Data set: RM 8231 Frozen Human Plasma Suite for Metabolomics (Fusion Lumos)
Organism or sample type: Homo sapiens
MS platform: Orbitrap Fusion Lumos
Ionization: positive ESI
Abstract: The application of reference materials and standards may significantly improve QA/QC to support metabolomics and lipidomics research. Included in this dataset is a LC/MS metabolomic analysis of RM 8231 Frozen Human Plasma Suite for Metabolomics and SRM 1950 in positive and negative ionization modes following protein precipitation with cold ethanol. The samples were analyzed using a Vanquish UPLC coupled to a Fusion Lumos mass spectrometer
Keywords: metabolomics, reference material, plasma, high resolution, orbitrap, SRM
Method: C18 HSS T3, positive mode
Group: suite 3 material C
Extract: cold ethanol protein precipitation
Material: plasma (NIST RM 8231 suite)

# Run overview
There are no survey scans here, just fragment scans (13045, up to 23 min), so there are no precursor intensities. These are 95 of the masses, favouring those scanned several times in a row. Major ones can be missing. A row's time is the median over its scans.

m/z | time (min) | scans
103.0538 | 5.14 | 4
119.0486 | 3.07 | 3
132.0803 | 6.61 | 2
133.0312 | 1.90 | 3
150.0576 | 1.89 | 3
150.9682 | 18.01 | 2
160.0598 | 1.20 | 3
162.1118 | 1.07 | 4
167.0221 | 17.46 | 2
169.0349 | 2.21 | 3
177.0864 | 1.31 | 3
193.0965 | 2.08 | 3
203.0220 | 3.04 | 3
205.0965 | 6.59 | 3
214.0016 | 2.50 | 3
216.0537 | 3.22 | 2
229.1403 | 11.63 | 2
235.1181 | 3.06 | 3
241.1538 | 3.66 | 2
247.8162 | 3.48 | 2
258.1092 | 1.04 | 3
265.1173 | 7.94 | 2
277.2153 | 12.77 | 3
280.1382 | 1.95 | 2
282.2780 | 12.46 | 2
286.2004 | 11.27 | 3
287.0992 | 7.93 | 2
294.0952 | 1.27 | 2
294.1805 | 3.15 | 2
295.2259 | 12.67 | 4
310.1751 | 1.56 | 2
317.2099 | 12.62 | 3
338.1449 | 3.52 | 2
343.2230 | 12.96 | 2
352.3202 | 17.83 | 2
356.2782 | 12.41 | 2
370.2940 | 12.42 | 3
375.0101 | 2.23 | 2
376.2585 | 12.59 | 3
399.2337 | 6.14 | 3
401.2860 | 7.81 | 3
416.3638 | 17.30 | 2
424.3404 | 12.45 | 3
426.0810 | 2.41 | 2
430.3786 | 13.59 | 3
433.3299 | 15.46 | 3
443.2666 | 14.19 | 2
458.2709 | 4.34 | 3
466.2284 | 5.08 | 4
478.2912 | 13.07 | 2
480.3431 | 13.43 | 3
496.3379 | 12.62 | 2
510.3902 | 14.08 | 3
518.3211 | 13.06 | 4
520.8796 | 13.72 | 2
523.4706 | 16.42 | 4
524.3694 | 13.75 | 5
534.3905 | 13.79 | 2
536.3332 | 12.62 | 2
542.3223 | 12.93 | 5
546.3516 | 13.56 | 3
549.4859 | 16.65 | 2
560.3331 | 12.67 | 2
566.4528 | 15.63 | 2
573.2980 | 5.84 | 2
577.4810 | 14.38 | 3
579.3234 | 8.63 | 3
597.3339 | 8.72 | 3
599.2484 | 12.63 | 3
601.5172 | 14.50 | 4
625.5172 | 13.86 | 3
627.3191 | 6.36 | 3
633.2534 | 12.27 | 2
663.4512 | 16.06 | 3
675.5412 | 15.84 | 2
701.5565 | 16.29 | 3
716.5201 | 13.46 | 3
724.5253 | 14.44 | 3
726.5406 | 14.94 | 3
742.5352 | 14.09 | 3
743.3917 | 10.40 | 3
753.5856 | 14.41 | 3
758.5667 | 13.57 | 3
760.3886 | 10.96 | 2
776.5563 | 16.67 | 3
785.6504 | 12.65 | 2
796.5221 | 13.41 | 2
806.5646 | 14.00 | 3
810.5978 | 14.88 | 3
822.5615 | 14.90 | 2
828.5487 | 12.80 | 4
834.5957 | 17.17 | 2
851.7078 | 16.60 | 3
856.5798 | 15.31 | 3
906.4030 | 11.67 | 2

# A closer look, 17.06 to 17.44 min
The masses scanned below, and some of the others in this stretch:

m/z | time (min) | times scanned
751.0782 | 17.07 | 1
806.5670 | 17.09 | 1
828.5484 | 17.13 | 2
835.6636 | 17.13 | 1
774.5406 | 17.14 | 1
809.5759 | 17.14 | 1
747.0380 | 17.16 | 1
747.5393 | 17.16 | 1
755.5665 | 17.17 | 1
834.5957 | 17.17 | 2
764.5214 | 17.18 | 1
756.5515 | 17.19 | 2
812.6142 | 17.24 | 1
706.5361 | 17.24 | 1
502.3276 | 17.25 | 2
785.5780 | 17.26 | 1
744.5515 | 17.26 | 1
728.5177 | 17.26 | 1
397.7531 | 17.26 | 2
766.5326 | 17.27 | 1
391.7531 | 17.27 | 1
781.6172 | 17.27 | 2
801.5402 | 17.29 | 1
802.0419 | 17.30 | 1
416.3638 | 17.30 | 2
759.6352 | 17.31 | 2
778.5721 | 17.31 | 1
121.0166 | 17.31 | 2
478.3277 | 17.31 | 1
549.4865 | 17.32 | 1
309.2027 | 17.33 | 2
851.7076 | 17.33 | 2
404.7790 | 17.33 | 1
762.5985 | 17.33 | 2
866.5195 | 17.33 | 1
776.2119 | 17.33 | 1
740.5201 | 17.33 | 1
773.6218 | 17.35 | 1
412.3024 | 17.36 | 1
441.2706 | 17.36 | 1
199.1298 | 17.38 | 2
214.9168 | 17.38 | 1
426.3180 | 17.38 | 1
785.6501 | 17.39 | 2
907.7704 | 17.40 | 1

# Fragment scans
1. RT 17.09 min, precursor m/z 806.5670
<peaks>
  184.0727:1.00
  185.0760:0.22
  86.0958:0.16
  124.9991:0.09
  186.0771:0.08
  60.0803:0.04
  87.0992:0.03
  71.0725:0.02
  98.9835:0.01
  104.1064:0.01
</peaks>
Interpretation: [M+H]+ of PC 38:6, C46H80NO8P (rule-based lipid annotation). Sum composition; the individual chains are not resolved.
Peak assignments: 86.0958 C5H12N+; 124.9991 C2H6O4P+; 184.0727 C5H15NO4P+

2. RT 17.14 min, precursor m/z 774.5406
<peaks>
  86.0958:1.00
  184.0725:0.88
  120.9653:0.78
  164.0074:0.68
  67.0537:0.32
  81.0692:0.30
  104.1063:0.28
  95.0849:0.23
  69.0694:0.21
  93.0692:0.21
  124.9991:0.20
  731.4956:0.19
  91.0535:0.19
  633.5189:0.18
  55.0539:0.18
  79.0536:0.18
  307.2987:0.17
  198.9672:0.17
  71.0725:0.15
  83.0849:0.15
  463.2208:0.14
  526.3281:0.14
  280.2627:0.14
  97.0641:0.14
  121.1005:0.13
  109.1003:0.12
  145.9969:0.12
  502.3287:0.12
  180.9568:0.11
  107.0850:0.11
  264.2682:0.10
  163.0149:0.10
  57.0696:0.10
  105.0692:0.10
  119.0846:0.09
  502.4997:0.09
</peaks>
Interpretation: Best ion formula, uncertain: C43H78NNaO7P+. (p = 0.59). Class: Glycerophospholipids.
Peak assignments: 55.0539 C4H7+; 57.0696 C4H9+; 67.0537 C5H7+; 69.0694 C5H9+; 79.0536 C6H7+; 81.0692 C6H9+; 83.0849 C6H11+; 86.0958 C5H12N+; 91.0535 C7H7+; 93.0692 C7H9+; 95.0849 C7H11+; 97.0641 C6H9O+; 104.1063 C5H14NO+; 105.0692 C8H9+; 107.0850 C8H11+; 109.1003 C8H13+; 119.0846 C9H11+; 121.1005 C9H13+; 145.9969 C2H6NNaO3P+; 164.0074 C2H8NNaO4P+; 731.4956 C41H73NaO7P+ (loss of C2H5N)

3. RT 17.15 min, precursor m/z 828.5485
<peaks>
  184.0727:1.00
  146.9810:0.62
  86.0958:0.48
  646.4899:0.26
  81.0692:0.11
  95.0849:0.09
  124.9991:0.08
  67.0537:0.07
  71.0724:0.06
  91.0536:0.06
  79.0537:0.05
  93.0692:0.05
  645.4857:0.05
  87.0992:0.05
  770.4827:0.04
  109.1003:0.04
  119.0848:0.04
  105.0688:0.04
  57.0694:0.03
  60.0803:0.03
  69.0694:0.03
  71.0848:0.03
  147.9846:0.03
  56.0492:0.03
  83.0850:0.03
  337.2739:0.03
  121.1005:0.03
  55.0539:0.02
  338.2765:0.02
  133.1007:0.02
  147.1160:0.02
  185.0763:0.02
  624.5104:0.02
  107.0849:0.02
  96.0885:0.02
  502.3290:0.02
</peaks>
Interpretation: Elutes with scan 1, and the two masses fit one molecule, C46H80NO8P, as [M+H]+ there and [M+Na]+ here. So this ion is probably C46H80NNaO8P+.
Peak assignments: 67.0537 C5H7+; 79.0537 C6H7+; 81.0692 C6H9+; 86.0958 C5H12N+; 91.0536 C7H7+; 93.0692 C7H9+; 95.0849 C7H11+; 109.1003 C8H13+; 119.0848 C9H11+; 146.9810 C2H5NaO4P+

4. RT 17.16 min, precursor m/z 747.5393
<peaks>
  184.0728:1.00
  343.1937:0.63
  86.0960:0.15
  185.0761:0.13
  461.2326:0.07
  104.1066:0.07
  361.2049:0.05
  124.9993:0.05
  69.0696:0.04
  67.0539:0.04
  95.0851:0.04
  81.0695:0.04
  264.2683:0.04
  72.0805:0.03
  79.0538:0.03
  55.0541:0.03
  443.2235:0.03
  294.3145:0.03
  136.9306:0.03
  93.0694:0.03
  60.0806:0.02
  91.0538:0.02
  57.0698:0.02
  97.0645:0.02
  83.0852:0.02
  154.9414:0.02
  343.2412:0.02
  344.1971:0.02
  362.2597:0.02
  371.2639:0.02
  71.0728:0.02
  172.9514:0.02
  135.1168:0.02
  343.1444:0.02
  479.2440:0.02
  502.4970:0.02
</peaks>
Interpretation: Low-mass fragments fit 104.1066 C5H14NO+, 86.0960 C5H12N+.

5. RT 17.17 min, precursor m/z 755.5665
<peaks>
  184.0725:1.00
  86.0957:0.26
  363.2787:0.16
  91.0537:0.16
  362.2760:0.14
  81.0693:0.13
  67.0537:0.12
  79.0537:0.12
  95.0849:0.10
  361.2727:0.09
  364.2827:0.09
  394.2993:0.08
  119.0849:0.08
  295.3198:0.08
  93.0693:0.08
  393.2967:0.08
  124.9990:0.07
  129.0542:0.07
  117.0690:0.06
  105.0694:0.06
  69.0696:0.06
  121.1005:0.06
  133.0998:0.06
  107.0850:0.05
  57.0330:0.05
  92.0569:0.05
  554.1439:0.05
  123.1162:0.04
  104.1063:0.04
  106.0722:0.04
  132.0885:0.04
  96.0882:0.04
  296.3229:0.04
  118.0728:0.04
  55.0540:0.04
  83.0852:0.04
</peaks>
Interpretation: Low-mass fragments fit 133.0998 C10H13+, 129.0542 C6H9O3+, 121.1005 C9H13+, 119.0849 C9H11+, 117.0690 C9H9+, 107.0850 C8H11+, 105.0694 C8H9+, 95.0849 C7H11+, 93.0693 C7H9+, 91.0537 C7H7+, 86.0957 C5H12N+, 81.0693 C6H9+, 79.0537 C6H7+, 69.0696 C5H9+, 67.0537 C5H7+, 57.0330 C3H5O+. Commonly read as 91.0537 (benzyl or tropylium), though other structures fit. Formula candidates: C42H80N2O7P+ 0.34.

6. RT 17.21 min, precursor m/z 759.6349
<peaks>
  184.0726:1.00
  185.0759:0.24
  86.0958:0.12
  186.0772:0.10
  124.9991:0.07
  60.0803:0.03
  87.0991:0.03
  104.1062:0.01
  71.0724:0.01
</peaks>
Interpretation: Fragments are those of a sphingomyelin. Mass fits SM 38:1;O2, C43H87N2O6P, as [M+H]+.
Peak assignments: 86.0958 C5H12N+; 124.9991 C2H6O4P+; 184.0726 C5H15NO4P+

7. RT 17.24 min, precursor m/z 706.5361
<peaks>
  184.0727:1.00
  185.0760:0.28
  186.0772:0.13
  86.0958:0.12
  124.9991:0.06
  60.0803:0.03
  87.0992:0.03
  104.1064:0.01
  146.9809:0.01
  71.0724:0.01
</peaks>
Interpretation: Lipid: PC 30:0 (C38H76NO8P, [M+H]+).
Peak assignments: 86.0958 C5H12N+; 124.9991 C2H6O4P+; 184.0727 C5H15NO4P+

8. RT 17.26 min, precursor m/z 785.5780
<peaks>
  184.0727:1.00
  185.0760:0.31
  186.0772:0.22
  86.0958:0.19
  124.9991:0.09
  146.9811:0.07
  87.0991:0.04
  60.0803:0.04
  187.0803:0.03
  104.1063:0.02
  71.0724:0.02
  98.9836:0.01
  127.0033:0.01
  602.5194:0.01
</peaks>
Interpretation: Best ion formula, uncertain: C43H82N2O8P+.
Peak assignments: 86.0958 C5H12N+; 124.9991 C2H6O4P+; 184.0727 C5H15NO4P+

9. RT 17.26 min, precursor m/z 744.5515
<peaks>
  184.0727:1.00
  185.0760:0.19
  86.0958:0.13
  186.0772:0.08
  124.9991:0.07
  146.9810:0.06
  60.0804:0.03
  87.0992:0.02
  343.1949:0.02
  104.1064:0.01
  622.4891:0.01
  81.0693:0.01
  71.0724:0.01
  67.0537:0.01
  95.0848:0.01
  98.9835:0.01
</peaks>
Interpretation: Ion C41H79NO8P+, likely [M+H]+ of C41H78NO8P; structure open. (p = 0.95). Class: Glycerophospholipids.
Peak assignments: 86.0958 C5H12N+; 124.9991 C2H6O4P+; 184.0727 C5H15NO4P+

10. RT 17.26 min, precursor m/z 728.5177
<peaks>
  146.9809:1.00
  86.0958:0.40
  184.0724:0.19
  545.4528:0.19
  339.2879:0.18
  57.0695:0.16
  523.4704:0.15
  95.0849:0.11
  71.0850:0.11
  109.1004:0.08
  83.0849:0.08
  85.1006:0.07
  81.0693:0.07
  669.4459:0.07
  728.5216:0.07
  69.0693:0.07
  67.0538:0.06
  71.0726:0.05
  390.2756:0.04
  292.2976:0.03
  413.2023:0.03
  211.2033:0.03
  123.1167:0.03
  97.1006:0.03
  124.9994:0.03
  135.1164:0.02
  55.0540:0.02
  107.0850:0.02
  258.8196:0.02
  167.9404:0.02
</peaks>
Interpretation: Elutes with scan 7, and the two masses fit one molecule, C38H76NO8P, as [M+H]+ there and [M+Na]+ here. So this ion is probably C38H76NNaO8P+.
Peak assignments: 57.0695 C4H9+; 67.0538 C5H7+; 69.0693 C5H9+; 71.0850 C5H11+; 81.0693 C6H9+; 83.0849 C6H11+; 85.1006 C6H13+; 86.0958 C5H12N+; 95.0849 C7H11+; 109.1004 C8H13+; 146.9809 C2H5NaO4P+; 339.2879 C21H39O3+; 545.4528 C35H61O4+; 728.5216 C38H76NNaO8P+ precursor

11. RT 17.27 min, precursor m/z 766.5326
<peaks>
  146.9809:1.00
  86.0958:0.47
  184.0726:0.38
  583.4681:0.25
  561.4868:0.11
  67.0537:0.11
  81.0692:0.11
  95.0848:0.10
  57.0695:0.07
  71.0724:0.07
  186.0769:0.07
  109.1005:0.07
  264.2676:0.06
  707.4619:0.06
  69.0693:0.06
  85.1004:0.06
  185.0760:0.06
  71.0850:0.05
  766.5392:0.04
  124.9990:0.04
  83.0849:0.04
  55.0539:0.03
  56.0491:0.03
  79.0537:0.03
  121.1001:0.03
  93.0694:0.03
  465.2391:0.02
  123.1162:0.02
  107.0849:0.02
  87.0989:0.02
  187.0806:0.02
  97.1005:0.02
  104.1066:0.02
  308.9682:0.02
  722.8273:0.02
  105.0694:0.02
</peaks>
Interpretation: Appears at about the same time as scan 9, and the two masses fit one molecule, C41H78NO8P, as [M+H]+ there and [M+Na]+ here. The ion is then C41H78NNaO8P+.
Peak assignments: 57.0695 C4H9+; 67.0537 C5H7+; 69.0693 C5H9+; 71.0850 C5H11+; 81.0692 C6H9+; 85.1004 C6H13+; 86.0958 C5H12N+; 95.0848 C7H11+; 109.1005 C8H13+; 146.9809 C2H5NaO4P+; 264.2676 C18H34N+; 561.4868 C39H63NO+•; 583.4681 C38H63O4+; 766.5392 C41H78NNaO8P+ precursor

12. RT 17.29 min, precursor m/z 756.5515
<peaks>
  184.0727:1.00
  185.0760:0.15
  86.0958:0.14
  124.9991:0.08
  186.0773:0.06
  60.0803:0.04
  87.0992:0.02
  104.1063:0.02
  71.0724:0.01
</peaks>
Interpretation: phosphatidylcholine; PC 34:3; C42H78NO8P; [M+H]+.
Peak assignments: 86.0958 C5H12N+; 124.9991 C2H6O4P+; 184.0727 C5H15NO4P+

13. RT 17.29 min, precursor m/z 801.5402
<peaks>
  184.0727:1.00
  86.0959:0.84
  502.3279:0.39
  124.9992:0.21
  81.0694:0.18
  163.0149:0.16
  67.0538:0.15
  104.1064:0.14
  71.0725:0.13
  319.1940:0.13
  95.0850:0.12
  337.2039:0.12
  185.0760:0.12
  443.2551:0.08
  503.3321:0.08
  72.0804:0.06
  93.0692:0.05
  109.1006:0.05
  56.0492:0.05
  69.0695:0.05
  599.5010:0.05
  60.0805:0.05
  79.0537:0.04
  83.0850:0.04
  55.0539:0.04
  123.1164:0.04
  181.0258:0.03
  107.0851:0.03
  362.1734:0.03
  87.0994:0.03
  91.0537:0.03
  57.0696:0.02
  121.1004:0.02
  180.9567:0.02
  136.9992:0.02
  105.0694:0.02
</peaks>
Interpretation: Low-mass fragments fit 104.1064 C5H14NO+, 95.0850 C7H11+, 86.0959 C5H12N+, 81.0694 C6H9+, 72.0804 C4H10N+, 67.0538 C5H7+.

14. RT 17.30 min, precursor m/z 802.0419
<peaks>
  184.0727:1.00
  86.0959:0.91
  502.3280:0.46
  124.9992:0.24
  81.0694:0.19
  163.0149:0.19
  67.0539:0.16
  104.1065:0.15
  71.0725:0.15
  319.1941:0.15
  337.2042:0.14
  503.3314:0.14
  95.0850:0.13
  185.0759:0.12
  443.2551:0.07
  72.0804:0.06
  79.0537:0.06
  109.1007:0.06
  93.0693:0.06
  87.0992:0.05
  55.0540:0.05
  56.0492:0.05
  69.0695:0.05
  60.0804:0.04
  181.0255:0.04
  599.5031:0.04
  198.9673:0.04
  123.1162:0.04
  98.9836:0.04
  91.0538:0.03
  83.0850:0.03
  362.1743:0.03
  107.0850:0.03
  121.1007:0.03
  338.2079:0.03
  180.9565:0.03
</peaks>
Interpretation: Low-mass fragments fit 109.1007 C8H13+, 104.1065 C5H14NO+, 95.0850 C7H11+, 93.0693 C7H9+, 86.0959 C5H12N+, 81.0694 C6H9+, 79.0537 C6H7+, 72.0804 C4H10N+, 67.0539 C5H7+, 55.0540 C4H7+.

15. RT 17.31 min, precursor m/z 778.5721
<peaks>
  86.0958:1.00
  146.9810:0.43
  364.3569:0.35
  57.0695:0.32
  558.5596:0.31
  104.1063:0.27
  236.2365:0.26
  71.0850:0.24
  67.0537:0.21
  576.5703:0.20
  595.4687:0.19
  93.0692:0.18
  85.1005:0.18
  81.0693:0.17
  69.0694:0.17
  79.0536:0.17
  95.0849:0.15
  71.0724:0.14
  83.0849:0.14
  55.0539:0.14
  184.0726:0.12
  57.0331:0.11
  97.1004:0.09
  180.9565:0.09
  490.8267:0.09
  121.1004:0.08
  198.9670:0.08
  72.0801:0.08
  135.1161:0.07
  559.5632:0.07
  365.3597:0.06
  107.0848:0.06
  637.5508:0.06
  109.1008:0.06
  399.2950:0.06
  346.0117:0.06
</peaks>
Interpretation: Best ion formula, uncertain: C45H81NO7P+. This scan alone may not settle the call. (p = 0.82).
Peak assignments: 55.0539 C4H7+; 57.0331 C3H5O+; 57.0695 C4H9+; 67.0537 C5H7+; 69.0694 C5H9+; 71.0850 C5H11+; 72.0801 C4H10N+; 79.0536 C6H7+; 81.0693 C6H9+; 83.0849 C6H11+; 85.1005 C6H13+; 86.0958 C5H12N+; 93.0692 C7H9+; 95.0849 C7H11+; 97.1004 C7H13+; 104.1063 C5H14NO+; 107.0848 C8H11+; 109.1008 C8H13+; 121.1004 C9H13+; 135.1161 C10H15+; 184.0726 C5H15NO4P+; 236.2365 C16H30N+; 595.4687 C39H63O4+; 637.5508 C43H73O3+

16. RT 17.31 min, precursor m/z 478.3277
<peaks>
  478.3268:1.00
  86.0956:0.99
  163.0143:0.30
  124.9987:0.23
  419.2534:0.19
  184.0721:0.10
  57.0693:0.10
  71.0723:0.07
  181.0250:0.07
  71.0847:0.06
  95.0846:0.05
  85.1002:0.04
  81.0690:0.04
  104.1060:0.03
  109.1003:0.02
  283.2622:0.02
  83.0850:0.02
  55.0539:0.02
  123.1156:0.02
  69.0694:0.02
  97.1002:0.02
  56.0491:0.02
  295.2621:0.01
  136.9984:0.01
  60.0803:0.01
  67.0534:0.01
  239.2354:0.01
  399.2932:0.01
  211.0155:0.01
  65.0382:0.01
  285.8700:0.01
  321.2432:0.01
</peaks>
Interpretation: Lipid LPC 16:0 (C24H50NO7P, [M+H-H2O]+); chains and positions are not fixed. (p = 0.95).
Peak assignments: 57.0693 C4H9+; 71.0847 C5H11+; 85.1002 C6H13+; 86.0956 C5H12N+; 95.0846 C7H11+; 124.9987 C2H6O4P+; 163.0143 C5H8O4P+; 181.0250 C5H10O5P+; 184.0721 C5H15NO4P+; 419.2534 C21H40O6P+ (loss of C3H9N); 478.3268 C24H49NO6P+ precursor

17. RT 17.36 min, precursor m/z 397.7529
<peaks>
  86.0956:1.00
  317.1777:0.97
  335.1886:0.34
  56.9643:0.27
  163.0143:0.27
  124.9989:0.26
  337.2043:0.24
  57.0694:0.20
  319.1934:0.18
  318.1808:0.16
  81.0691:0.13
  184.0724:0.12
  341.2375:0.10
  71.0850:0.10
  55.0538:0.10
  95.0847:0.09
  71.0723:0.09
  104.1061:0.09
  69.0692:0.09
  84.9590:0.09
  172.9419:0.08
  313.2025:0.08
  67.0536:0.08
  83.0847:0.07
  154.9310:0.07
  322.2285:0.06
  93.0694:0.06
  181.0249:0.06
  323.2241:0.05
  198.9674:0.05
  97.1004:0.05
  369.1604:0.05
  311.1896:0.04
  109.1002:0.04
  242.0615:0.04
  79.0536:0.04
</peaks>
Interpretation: Low-mass fragments fit 104.1061 C5H14NO+, 95.0847 C7H11+, 93.0694 C7H9+, 86.0956 C5H12N+, 83.0847 C6H11+, 81.0691 C6H9+, 71.0850 C5H11+, 69.0692 C5H9+, 67.0536 C5H7+, 57.0694 C4H9+, 55.0538 C4H7+.

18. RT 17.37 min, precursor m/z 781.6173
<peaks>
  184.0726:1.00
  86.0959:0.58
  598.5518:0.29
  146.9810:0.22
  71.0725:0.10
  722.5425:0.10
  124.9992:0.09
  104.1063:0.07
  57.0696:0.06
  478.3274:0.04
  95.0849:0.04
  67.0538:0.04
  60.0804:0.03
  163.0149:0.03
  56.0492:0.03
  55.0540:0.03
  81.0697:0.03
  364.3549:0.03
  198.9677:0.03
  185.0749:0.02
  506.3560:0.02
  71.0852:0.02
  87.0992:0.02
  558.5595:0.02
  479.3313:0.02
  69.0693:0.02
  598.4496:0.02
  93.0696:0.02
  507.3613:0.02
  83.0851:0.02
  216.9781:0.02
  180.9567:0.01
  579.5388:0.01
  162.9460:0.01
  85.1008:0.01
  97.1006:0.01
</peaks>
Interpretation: Comes out with scan 6, and together they fit one molecule, C43H87N2O6P, as [M+H]+ there and [M+Na]+ here. That would make the ion C43H87N2NaO6P+.
Peak assignments: 57.0696 C4H9+; 86.0959 C5H12N+; 104.1063 C5H14NO+; 146.9810 C2H5NaO4P+; 598.5518 C40H72NO2+; 722.5425 C40H78NNaO6P+ (loss of C3H9N)

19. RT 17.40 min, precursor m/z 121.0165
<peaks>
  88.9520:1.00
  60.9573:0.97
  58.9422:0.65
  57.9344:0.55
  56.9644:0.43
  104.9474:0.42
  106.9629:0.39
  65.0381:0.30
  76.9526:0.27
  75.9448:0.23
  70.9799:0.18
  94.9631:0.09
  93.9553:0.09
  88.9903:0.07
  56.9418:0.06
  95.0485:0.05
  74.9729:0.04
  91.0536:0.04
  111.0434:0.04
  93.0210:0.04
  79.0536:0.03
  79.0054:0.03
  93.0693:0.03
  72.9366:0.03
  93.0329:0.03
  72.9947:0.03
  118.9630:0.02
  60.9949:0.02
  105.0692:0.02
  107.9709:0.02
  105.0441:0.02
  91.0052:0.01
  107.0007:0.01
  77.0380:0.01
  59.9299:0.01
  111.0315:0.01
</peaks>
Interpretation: Reads as inorganic or metal-containing ion. (p = 0.80)

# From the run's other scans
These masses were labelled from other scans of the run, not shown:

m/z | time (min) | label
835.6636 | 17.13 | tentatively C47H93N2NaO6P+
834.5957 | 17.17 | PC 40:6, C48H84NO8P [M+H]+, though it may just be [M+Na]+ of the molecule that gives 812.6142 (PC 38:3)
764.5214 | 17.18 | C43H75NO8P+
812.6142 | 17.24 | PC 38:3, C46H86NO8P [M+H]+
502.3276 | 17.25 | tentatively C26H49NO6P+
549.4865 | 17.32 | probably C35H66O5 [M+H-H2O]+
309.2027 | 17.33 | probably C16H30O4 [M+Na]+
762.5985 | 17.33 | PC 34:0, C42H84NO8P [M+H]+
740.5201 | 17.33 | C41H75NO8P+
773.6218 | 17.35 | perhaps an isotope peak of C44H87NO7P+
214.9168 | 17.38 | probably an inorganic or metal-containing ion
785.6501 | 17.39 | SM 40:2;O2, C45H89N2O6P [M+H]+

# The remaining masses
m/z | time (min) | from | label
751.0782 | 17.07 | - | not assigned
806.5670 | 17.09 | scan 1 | PC 38:6, C46H80NO8P [M+H]+
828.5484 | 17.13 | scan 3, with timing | probably [M+Na]+ of the molecule that gives 806.5670 (PC 38:6)
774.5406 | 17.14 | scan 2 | tentatively C43H78NNaO7P+
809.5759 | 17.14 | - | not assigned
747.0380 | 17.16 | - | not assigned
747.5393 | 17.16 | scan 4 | not assigned
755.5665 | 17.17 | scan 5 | not assigned
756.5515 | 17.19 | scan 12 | PC 34:3, C42H78NO8P [M+H]+
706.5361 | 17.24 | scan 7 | PC 30:0, C38H76NO8P [M+H]+
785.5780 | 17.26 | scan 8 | tentatively C43H82N2O8P+
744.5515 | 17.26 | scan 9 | probably C41H78NO8P [M+H]+
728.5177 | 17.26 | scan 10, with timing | probably [M+Na]+ of the molecule that gives 706.5361 (PC 30:0)
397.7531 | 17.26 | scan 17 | not assigned
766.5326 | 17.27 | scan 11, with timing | probably [M+Na]+ of the molecule that gives 744.5515 (C41H78NO8P)
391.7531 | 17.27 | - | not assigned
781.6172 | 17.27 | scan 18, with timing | probably [M+Na]+ of the molecule that gives 759.6352 (SM 38:1;O2)
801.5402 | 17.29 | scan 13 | not assigned
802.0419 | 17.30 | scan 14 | not assigned
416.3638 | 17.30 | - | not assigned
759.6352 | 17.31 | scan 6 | SM 38:1;O2, C43H87N2O6P [M+H]+
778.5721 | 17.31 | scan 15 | tentatively C45H81NO7P+
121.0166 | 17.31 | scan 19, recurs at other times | probably an inorganic or metal-containing ion (perhaps background, or a peak's tail)
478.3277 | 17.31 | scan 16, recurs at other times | LPC 16:0, C24H50NO7P [M+H-H2O]+ (perhaps background, or a peak's tail)
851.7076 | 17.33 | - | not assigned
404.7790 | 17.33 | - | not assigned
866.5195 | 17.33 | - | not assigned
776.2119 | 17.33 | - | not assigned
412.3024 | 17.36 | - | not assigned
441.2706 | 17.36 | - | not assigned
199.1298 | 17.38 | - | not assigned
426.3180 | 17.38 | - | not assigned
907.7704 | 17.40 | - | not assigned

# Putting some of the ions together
- At 17.09 min, 2 masses probably come from one molecule, PC 38:6 (C46H80NO8P): 806.5670 [M+H]+ and 828.5484 [M+Na]+.
- At 17.24 min, 2 masses probably come from one molecule, PC 30:0 (C38H76NO8P): 706.5361 [M+H]+ and 728.5177 [M+Na]+.
- At 17.26 min, 2 masses probably come from one molecule, C41H78NO8P: 744.5515 [M+H]+ and 766.5326 [M+Na]+.
- At 17.31 min, 2 masses probably come from one molecule, SM 38:1;O2 (C43H87N2O6P): 759.6352 [M+H]+ and 781.6172 [M+Na]+.